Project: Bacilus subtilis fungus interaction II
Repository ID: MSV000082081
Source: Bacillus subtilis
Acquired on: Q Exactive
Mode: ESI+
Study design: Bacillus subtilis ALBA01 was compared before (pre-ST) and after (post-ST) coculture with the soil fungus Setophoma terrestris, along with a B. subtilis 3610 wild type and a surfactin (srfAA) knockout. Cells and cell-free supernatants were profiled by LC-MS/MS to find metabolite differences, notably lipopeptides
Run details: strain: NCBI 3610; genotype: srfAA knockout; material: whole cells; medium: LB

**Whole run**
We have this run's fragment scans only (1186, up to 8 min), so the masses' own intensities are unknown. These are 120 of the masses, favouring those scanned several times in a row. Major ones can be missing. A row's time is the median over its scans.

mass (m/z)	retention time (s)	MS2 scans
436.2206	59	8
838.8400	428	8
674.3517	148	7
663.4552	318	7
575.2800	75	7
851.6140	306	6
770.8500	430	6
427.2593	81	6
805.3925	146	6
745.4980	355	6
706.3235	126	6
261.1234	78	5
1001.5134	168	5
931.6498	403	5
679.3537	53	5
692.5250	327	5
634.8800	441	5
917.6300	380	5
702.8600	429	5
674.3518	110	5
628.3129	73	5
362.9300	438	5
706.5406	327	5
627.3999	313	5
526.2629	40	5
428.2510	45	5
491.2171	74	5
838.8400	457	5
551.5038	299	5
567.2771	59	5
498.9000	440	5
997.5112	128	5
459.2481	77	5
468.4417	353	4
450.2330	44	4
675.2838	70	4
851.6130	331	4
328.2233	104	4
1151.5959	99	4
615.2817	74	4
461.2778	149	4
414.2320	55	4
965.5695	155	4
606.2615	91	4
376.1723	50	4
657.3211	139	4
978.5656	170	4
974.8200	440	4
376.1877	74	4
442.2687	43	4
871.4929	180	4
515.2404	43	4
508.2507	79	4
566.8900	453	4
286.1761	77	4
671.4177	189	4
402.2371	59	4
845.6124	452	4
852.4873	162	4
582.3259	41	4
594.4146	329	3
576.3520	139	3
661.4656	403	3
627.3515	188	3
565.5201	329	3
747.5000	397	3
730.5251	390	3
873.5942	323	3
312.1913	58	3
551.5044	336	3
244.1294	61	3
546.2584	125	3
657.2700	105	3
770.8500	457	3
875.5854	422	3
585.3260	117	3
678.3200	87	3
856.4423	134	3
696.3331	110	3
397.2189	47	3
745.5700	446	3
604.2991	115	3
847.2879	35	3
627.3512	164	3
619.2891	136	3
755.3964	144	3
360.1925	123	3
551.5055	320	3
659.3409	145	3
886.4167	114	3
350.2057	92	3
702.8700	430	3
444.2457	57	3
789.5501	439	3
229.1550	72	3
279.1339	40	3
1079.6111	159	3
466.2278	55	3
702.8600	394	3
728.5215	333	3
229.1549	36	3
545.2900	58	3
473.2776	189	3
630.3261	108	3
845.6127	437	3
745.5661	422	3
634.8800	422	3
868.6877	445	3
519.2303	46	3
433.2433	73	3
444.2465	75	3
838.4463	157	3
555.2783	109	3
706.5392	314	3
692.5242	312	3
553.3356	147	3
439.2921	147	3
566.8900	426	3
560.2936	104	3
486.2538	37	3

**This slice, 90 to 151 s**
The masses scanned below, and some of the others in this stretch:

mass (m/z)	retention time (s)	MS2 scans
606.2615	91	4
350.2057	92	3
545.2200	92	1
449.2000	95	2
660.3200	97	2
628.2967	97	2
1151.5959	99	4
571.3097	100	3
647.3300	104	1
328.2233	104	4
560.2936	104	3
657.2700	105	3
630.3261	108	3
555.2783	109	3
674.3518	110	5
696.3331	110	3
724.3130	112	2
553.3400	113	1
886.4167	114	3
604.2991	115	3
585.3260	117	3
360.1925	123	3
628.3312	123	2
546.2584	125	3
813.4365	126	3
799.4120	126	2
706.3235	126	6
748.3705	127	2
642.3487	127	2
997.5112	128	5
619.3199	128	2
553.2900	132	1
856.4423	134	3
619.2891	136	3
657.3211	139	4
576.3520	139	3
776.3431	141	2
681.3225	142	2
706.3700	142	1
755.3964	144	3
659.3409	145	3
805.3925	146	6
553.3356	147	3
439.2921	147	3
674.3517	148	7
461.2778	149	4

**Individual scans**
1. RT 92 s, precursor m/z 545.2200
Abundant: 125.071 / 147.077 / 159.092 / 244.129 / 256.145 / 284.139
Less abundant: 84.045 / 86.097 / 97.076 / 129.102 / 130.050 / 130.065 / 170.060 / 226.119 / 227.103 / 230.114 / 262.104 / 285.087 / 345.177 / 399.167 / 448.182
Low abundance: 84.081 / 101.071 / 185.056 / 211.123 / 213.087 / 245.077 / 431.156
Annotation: Low-mass fragments fit 130.050 C5H8NO3+, 97.076 C5H9N2+, 86.097 C5H12N+, 84.045 C4H6NO+. Often a marker: 86.097 (leucine or isoleucine immonium); isomers are possible. Ranked ion formulas (unconfirmed): C20H37N2O15+ 0.11.

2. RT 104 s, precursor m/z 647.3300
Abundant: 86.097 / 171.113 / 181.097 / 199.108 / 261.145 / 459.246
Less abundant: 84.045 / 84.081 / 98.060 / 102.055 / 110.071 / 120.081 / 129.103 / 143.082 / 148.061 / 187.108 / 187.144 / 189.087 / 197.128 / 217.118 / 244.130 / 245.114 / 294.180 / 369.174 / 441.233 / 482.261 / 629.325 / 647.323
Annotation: Likely formula C27H46N6O12 ([M+H]+, ion C27H47N6O12+). This scan alone may not settle the call. Confidence 0.86.
Fragment ions:
84.045 C4H6NO+
84.081 C5H10N+
86.097 C5H12N+
98.060 C5H8NO+
102.055 C4H8NO2+
110.071 C5H8N3+
120.081 C8H10N+
129.103 C6H13N2O+
143.082 C6H11N2O2+
171.113 C8H15N2O2+
181.097 C9H13N2O2+
187.108 C8H15N2O3+
187.144 C9H19N2O2+
197.128 C10H17N2O2+
199.108 C9H15N2O3+
217.118 C9H17N2O4+
244.130 C10H18N3O4+
647.323 precursor

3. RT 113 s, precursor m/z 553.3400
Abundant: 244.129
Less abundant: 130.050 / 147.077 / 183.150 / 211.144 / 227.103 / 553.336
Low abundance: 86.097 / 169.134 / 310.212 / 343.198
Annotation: [M+H]+ of C26H44N6O7; a weak lead is CC(C)CC(N)C(=O)N1CCCC1C(=O)NC(C(=O)N1CCCC1C(=O)NC(CCC(N)=O)C(=O)O)C(C)C or something close to it. Confidence 0.53.
Fragment ions:
86.097 C5H12N+
130.050 C5H8NO3+
147.077 C5H11N2O3+
169.134 C9H17N2O+
183.150 C10H19N2O+
211.144 C11H19N2O2+
244.129 C10H18N3O4+
553.336 precursor

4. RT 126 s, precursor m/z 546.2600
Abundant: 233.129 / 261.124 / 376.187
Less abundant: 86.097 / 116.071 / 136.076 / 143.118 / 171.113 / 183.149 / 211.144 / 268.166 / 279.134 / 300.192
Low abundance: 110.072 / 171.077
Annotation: Likely formula C23H39N5O8S ([M+H]+, ion C23H40N5O8S+). Confidence 0.89. Likely class: Polypeptides. This scan alone may not settle the call.
Ranked candidates for C23H39N5O8S [M+H]+:
CSCCC(NC(=O)C1CCCN1C(=O)C(N)CCC(=O)O)C(=O)NC(CC(C)C)C(=O)NCC(=O)O (in silico), p=0.09
CCC(C)C(NC(=O)C(CCSC)NC(=O)C1CCCN1C(=O)C(N)CCC(=O)O)C(=O)NCC(=O)O (in silico), p=0.03
none of these, p=0.88
Fragment ions:
86.097 C5H12N+
110.072 C5H8N3+
116.071 C5H10NO2+
136.076 C8H10NO+
143.118 C7H15N2O+
171.113 C8H15N2O2+
183.149 C10H19N2O+
211.144 C11H19N2O2+
233.129 C13H17N2O2+
261.124 C14H17N2O3+
268.166 C13H22N3O3+
279.134 C14H19N2O4+
300.192 C14H26N3O4+

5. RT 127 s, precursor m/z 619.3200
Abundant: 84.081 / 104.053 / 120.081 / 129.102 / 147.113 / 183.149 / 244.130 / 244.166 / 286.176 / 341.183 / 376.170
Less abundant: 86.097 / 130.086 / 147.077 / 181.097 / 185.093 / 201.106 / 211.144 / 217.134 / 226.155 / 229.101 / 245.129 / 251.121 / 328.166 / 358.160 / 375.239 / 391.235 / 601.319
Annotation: Low-mass fragments fit 120.081 C8H10N+, 86.097 C5H12N+, 84.081 C5H10N+. Often a marker: 120.081 (phenylalanine immonium), 84.081 (lysine or pipecolate immonium); isomers are possible.

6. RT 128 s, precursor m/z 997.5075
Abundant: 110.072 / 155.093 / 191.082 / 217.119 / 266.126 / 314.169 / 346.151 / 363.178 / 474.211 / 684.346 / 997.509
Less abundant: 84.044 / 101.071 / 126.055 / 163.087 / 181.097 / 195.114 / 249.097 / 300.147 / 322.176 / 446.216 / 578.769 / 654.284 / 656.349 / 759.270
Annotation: Ion formula probably C46H69N12O13+. Confidence 0.57.
Fragment ions:
84.044 C4H6NO+
101.071 C4H9N2O+
110.072 C5H8N3+
126.055 C6H8NO2+
155.093 C6H11N4O+
163.087 C9H11N2O+
181.097 C9H13N2O2+
191.082 C10H11N2O2+
195.114 C10H15N2O2+
759.270 C31H39N10O13+
997.509 precursor

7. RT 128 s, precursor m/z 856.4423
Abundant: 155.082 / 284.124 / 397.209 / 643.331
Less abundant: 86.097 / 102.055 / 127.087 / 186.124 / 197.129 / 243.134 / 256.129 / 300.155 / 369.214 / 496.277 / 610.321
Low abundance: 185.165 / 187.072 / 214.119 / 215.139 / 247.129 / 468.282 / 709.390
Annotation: Likely formula C37H61N9O14 ([M+H]+, ion C37H62N9O14+). Confidence 0.81.
Fragment ions:
86.097 C5H12N+
102.055 C4H8NO2+
127.087 C6H11N2O+
155.082 C7H11N2O2+
185.165 C10H21N2O+
186.124 C8H16N3O2+
197.129 C10H17N2O2+

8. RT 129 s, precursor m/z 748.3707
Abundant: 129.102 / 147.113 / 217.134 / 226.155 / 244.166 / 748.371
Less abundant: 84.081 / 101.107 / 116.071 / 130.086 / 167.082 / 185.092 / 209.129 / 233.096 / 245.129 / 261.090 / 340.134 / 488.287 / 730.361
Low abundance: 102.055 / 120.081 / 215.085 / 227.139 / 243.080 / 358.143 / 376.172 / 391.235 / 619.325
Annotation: Likely CSCCC(NC(=O)C(N)CCC(=O)O)C(=O)N1CCCC1C(=O)NC(Cc1ccccc1)C(=O)N1CCCC1C(=O)NC(CCCCN)C(=O)O or a close isomer (C35H53N7O9S, [M+H]+). Confidence 0.78.
Fragment ions:
84.081 C5H10N+
101.107 C5H13N2+
116.071 C5H10NO2+
120.081 C8H10N+
129.102 C6H13N2O+
130.086 C6H12NO2+
147.113 C6H15N2O2+
167.082 C8H11N2O2+
185.092 C8H13N2O3+
209.129 C11H17N2O2+
217.134 C13H17N2O+
226.155 C11H20N3O2+
244.166 C11H22N3O3+
245.129 C14H17N2O2+
730.361 C35H52N7O8S+ loss of H2O
748.371 precursor

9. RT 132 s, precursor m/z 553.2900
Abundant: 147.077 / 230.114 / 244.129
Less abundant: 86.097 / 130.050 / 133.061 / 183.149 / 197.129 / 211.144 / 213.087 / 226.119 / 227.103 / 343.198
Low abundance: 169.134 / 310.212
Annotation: Low-mass fragments fit 130.050 C5H8NO3+, 86.097 C5H12N+.

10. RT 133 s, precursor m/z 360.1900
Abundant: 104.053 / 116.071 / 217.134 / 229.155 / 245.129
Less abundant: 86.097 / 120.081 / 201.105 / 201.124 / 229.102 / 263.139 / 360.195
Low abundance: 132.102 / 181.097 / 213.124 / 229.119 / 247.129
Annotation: Likely Pro-Phe-Pro, O=C(NC(Cc1ccccc1)C(=O)N1CCCC1C(=O)O)C1CCCN1 or a close isomer (C19H25N3O4, [M+H]+). Confidence 0.75. Likely class: Polypeptides.
Fragment ions:
86.097 C5H12N+
116.071 C5H10NO2+
120.081 C8H10N+
132.102 C6H14NO2+
181.097 C9H13N2O2+
201.124 C9H17N2O3+
217.134 C13H17N2O+
229.102 C18H13+
229.119 C10H17N2O4+
229.155 C11H21N2O3+
245.129 C14H17N2O2+
263.139 C14H19N2O3+ loss of C5H7NO
360.195 precursor

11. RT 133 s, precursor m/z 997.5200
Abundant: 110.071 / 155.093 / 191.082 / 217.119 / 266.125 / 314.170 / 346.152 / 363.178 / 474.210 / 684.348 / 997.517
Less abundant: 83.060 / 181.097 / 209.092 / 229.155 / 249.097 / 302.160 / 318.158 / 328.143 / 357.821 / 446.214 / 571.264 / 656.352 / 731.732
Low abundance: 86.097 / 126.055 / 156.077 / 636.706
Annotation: Ion formula probably C46H69N12O13+. Confidence 0.57.
Fragment ions:
83.060 C4H7N2+
86.097 C5H12N+
110.071 C5H8N3+
126.055 C6H8NO2+
155.093 C6H11N4O+
156.077 C6H10N3O2+
181.097 C9H13N2O2+
191.082 C10H11N2O2+
209.092 C10H13N2O3+
229.155 C11H21N2O3+
997.517 precursor

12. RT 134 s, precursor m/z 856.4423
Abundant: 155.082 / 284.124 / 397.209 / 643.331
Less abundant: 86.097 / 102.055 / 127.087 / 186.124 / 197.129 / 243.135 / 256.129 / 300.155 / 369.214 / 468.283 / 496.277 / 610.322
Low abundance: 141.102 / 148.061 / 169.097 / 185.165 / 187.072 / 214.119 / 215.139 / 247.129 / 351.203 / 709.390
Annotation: Likely formula C37H61N9O14 ([M+H]+, ion C37H62N9O14+). Confidence 0.81. Likely class: Carboxylic acids and derivatives.
Fragment ions:
86.097 C5H12N+
102.055 C4H8NO2+
127.087 C6H11N2O+
155.082 C7H11N2O2+
186.124 C8H16N3O2+
197.129 C10H17N2O2+
215.139 C10H19N2O3+

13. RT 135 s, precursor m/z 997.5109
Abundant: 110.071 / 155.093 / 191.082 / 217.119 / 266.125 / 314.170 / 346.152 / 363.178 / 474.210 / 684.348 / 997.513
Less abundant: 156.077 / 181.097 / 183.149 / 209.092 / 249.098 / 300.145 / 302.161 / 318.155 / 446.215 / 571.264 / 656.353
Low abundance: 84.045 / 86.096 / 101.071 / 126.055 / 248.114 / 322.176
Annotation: Ion formula probably C46H69N12O13+. Confidence 0.57.
Fragment ions:
84.045 C4H6NO+
101.071 C4H9N2O+
110.071 C5H8N3+
126.055 C6H8NO2+
155.093 C6H11N4O+
156.077 C6H10N3O2+
181.097 C9H13N2O2+
183.149 C10H19N2O+
191.082 C10H11N2O2+
209.092 C10H13N2O3+
997.513 precursor

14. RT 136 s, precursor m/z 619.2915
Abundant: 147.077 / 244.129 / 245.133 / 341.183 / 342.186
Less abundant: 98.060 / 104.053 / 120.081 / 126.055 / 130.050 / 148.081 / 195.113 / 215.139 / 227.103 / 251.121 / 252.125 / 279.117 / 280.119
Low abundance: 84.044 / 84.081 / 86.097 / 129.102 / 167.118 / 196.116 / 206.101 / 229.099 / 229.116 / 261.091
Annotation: Likely formula C29H42N6O7S ([M+H]+, ion C29H43N6O7S+). Confidence 0.89. Likely class: Polypeptides.
Ranked candidates for C29H42N6O7S [M+H]+:
CSCCC(N)C(=O)NC(Cc1ccccc1)C(=O)N1CCCC1C(=O)N1CCCC1C(=O)NC(CCC(N)=O)C(=O)O (in silico), p=0.22
none of these, p=0.78
Fragment ions:
84.044 C4H6NO+
86.097 C5H12N+
98.060 C5H8NO+
104.053 C4H10NS+
120.081 C8H10N+
126.055 C6H8NO2+
130.050 C5H8NO3+
147.077 C5H11N2O3+
195.113 C10H15N2O2+
215.139 C10H19N2O3+
244.129 C10H18N3O4+
251.121 C13H19N2OS+

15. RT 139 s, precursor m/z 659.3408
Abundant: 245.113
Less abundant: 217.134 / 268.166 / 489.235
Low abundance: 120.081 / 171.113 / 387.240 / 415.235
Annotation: Likely CC(NC(=O)C(N)C(C)C)C(=O)N1CCCC1C(=O)NC(Cc1ccccc1)C(=O)N1CCCC1C(=O)NC(CCC(=O)O)C(=O)O or a close isomer (C32H46N6O9, [M+H]+). Confidence 0.79. Likely class: Carboxylic acids and derivatives.
Fragment ions:
120.081 C8H10N+
171.113 C8H15N2O2+
217.134 C13H17N2O+
245.113 C10H17N2O5+
268.166 C13H22N3O3+

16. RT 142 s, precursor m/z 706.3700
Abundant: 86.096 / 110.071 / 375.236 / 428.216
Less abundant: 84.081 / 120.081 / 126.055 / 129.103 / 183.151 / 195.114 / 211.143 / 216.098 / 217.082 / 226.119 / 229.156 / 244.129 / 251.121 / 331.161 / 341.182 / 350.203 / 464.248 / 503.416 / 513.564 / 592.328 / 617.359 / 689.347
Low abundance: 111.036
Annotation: Likely formula C31H53N7O10 ([M+Na]+, ion C31H53N7NaO10+). This scan alone may not settle the call. Confidence 0.90.
Fragment ions:
84.081 C5H10N+
86.096 C5H12N+
110.071 C5H8N3+
120.081 C8H10N+
126.055 C6H8NO2+
129.103 C6H13N2O+
183.151 C10H19N2O+
251.121 C8H16N6NaO2+
617.359 C29H50N6NaO7+ loss of C2H3NO3
689.347 C31H50N6NaO10+ loss of NH3

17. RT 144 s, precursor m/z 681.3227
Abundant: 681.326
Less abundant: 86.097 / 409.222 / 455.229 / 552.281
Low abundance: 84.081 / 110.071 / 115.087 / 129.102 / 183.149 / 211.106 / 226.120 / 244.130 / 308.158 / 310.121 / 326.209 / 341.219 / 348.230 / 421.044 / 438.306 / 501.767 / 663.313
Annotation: Comes out with scan 15, and together they fit one molecule, C32H46N6O9, as [M+H]+ there and [M+Na]+ here. That would make the ion C32H46N6NaO9+.
Fragment ions:
84.081 C5H10N+
86.097 C5H12N+
110.071 C5H8N3+
115.087 C5H11N2O+
129.102 C6H13N2O+
183.149 C10H19N2O+
211.106 C8H16N2NaO3+
552.281 C27H39N5NaO6+
663.313 C32H44N6NaO8+ loss of H2O
681.326 precursor

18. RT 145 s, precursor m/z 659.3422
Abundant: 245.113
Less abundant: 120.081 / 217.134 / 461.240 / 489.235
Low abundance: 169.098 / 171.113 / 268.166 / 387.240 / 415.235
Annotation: Likely CC(NC(=O)C(N)C(C)C)C(=O)N1CCCC1C(=O)NC(Cc1ccccc1)C(=O)N1CCCC1C(=O)NC(CCC(=O)O)C(=O)O or a close isomer (C32H46N6O9, [M+H]+). Confidence 0.78. Likely class: Carboxylic acids and derivatives.
Fragment ions:
120.081 C8H10N+
217.134 C13H17N2O+
245.113 C10H17N2O5+
268.166 C13H22N3O3+

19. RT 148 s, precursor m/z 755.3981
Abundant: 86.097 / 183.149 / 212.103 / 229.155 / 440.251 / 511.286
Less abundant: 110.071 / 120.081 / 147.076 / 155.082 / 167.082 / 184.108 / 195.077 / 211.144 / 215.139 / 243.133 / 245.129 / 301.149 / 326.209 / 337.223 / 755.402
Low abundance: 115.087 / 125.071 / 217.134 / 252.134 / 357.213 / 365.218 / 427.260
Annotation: Likely formula C33H54N8O12 ([M+H]+, ion C33H55N8O12+). This scan alone may not settle the call. Confidence 0.80.
Fragment ions:
86.097 C5H12N+
110.071 C5H8N3+
120.081 C8H10N+
147.076 C5H11N2O3+
155.082 C7H11N2O2+
167.082 C8H11N2O2+
183.149 C10H19N2O+
184.108 C8H14N3O2+
195.077 C9H11N2O3+
211.144 C11H19N2O2+
212.103 C9H14N3O3+
215.139 C10H19N2O3+
217.134 C13H17N2O+
229.155 C11H21N2O3+
245.129 C14H17N2O2+
755.402 precursor

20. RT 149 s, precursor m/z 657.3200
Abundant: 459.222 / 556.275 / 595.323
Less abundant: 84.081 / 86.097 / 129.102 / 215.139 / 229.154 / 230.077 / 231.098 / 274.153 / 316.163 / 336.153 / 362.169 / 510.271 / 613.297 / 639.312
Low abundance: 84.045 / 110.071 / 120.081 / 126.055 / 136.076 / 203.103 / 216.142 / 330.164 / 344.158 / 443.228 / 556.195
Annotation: Likely formula C30H46N6O9 ([M+Na]+, ion C30H46N6NaO9+). Confidence 0.78.
Ranked candidates for C30H46N6O9 [M+Na]+:
CCC(C)C(NC(=O)C1CCCN1C(=O)C1CCC(=O)N1)C(=O)N1CCCC1C(=O)N1CCCC1C(=O)NC(C(=O)O)C(C)O (in silico), p=0.07
CC(C)CC(NC(=O)C1CCCN1C(=O)C1CCC(=O)N1)C(=O)N1CCCC1C(=O)N1CCCC1C(=O)NC(C(=O)O)C(C)O (in silico), p=0.05
none of these, p=0.88
Fragment ions:
84.045 C4H6NO+
84.081 C5H10N+
86.097 C5H12N+
110.071 C5H8N3+
120.081 C8H10N+
129.102 C6H13N2O+
136.076 C8H10NO+
215.139 C10H19N2O3+
595.323 C29H44N6NaO6+ loss of CH2O3
639.312 C30H44N6NaO8+ loss of H2O

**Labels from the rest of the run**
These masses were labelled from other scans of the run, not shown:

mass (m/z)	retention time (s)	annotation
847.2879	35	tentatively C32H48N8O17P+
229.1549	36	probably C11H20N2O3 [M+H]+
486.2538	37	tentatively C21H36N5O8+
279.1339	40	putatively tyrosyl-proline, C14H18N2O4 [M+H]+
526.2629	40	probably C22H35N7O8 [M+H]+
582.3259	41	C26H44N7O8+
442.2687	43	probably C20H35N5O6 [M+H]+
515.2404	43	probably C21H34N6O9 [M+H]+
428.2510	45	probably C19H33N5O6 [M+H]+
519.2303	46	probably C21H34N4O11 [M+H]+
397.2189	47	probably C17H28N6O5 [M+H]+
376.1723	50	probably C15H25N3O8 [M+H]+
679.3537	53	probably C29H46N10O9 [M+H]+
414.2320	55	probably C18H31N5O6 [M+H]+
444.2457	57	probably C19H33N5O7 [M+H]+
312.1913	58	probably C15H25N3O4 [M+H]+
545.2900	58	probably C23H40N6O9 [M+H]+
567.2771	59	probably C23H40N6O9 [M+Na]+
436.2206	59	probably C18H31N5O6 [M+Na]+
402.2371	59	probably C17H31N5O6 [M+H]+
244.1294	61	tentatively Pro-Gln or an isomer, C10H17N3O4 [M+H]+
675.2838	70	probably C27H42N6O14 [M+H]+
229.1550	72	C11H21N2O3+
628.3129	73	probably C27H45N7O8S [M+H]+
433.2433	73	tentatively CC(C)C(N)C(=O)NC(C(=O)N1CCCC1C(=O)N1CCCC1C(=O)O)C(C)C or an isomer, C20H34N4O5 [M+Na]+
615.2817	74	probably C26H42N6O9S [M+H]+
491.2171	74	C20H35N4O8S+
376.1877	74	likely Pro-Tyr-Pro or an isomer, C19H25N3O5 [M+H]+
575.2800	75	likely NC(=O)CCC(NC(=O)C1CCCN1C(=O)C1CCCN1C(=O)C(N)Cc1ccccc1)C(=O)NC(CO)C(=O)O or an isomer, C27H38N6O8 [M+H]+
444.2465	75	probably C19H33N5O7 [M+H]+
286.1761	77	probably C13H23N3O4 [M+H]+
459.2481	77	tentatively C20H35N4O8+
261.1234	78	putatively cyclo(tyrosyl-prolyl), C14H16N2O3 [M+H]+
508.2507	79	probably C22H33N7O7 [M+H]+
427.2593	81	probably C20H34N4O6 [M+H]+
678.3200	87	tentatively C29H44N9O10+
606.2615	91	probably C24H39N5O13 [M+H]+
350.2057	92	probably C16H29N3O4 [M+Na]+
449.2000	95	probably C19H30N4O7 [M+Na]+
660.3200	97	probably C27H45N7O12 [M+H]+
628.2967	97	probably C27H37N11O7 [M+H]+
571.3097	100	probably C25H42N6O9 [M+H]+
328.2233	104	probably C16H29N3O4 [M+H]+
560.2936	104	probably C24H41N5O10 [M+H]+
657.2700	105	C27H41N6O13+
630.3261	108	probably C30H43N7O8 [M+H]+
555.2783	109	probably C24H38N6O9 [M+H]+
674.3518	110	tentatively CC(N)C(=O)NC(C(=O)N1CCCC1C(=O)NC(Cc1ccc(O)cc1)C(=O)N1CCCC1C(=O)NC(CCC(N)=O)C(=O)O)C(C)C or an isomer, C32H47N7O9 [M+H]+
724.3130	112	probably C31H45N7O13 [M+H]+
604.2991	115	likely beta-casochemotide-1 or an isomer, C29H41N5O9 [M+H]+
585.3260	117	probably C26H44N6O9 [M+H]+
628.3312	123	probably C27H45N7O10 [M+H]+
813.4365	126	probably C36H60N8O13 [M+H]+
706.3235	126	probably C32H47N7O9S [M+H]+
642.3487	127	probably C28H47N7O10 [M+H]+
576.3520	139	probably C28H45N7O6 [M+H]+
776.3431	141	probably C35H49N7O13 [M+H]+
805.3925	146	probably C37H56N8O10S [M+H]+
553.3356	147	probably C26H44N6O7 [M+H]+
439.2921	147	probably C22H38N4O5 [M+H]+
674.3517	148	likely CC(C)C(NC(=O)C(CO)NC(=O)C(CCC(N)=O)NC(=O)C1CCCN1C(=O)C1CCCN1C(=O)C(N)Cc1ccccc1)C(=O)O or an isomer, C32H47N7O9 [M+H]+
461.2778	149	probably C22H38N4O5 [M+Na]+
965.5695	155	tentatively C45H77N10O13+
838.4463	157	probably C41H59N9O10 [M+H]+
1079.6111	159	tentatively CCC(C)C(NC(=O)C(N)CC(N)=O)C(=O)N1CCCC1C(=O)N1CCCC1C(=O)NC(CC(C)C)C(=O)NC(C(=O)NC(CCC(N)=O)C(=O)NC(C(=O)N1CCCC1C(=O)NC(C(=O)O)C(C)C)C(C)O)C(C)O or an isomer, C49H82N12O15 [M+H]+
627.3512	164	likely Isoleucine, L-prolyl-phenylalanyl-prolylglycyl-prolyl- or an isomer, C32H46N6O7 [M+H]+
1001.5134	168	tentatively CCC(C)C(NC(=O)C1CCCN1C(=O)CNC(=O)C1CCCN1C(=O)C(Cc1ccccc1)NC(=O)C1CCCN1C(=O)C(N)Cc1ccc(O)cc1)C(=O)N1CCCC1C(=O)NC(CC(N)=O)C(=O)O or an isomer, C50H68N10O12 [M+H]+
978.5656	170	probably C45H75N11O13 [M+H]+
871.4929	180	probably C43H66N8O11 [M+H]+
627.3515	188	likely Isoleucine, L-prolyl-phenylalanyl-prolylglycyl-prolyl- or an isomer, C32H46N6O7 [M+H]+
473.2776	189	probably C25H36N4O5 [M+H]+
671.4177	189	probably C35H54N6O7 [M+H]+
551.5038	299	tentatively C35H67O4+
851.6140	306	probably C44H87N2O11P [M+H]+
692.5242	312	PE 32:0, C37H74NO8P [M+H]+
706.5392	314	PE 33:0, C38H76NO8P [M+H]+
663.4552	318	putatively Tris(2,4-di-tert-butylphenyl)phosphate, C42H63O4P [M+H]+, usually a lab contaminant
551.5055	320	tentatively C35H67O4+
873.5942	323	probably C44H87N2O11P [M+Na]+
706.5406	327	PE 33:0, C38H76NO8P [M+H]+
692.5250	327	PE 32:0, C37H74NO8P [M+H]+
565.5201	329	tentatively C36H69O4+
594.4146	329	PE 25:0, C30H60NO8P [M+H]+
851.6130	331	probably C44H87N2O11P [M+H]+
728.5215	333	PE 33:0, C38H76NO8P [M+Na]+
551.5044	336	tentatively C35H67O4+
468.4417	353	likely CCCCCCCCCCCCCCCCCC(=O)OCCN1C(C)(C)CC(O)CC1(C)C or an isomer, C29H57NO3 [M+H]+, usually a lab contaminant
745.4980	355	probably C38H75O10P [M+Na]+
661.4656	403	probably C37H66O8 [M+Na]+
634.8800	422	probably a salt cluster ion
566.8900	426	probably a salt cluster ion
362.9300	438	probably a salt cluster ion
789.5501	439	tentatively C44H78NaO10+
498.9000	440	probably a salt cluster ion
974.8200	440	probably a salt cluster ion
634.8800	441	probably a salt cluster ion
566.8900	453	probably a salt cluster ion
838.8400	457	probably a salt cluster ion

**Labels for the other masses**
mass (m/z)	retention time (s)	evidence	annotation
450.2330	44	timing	probably [M+Na]+ of the molecule that gives 428.2510 (C19H33N5O6)
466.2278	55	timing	probably [M+Na]+ of the molecule that gives 444.2457 (C19H33N5O7)
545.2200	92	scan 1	unknown
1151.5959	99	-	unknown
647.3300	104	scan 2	probably C27H46N6O12 [M+H]+
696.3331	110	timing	probably [M+Na]+ of the molecule that gives 674.3518 (C32H47N7O9)
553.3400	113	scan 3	tentatively CC(C)CC(N)C(=O)N1CCCC1C(=O)NC(C(=O)N1CCCC1C(=O)NC(CCC(N)=O)C(=O)O)C(C)C or an isomer, C26H44N6O7 [M+H]+
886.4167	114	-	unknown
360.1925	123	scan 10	likely Pro-Phe-Pro or an isomer, C19H25N3O4 [M+H]+
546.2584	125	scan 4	probably C23H39N5O8S [M+H]+
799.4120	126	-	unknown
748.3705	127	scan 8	likely CSCCC(NC(=O)C(N)CCC(=O)O)C(=O)N1CCCC1C(=O)NC(Cc1ccccc1)C(=O)N1CCCC1C(=O)NC(CCCCN)C(=O)O or an isomer, C35H53N7O9S [M+H]+
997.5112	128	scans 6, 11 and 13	tentatively C46H69N12O13+
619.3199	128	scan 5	unknown
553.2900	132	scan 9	unknown
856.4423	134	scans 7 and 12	probably C37H61N9O14 [M+H]+
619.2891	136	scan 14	probably C29H42N6O7S [M+H]+
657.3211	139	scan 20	probably C30H46N6O9 [M+Na]+
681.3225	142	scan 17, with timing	probably [M+Na]+ of the molecule that gives 659.3409 (C32H46N6O9)
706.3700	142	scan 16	probably C31H53N7O10 [M+Na]+
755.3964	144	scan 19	probably C33H54N8O12 [M+H]+
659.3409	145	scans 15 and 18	likely CC(NC(=O)C(N)C(C)C)C(=O)N1CCCC1C(=O)NC(Cc1ccccc1)C(=O)N1CCCC1C(=O)NC(CCC(=O)O)C(=O)O or an isomer, C32H46N6O9 [M+H]+
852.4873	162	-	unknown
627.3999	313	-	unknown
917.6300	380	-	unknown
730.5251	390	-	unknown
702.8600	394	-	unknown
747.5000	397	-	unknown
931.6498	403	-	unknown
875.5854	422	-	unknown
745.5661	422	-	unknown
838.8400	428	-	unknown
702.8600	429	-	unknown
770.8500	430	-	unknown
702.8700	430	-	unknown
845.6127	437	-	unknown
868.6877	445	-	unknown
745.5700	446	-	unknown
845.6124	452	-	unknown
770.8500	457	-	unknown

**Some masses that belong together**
- At 45 s, 2 masses probably come from one molecule, C19H33N5O6: 428.2510 [M+H]+ and 450.2330 [M+Na]+.
- At 57 s, 2 masses probably come from one molecule, C19H33N5O7: 444.2457 [M+H]+ and 466.2278 [M+Na]+.
- At 110 s, 2 masses probably come from one molecule, tentatively CC(N)C(=O)NC(C(=O)N1CCCC1C(=O)NC(Cc1ccc(O)cc1)C(=O)N1CCCC1C(=O)NC(CCC(N)=O)C(=O)O)C(C)C or an isomer (C32H47N7O9): 674.3518 [M+H]+ and 696.3331 [M+Na]+.
- At 145 s, 2 masses probably come from one molecule, likely CC(NC(=O)C(N)C(C)C)C(=O)N1CCCC1C(=O)NC(Cc1ccccc1)C(=O)N1CCCC1C(=O)NC(CCC(=O)O)C(=O)O or an isomer (C32H46N6O9): 659.3409 [M+H]+ and 681.3225 [M+Na]+.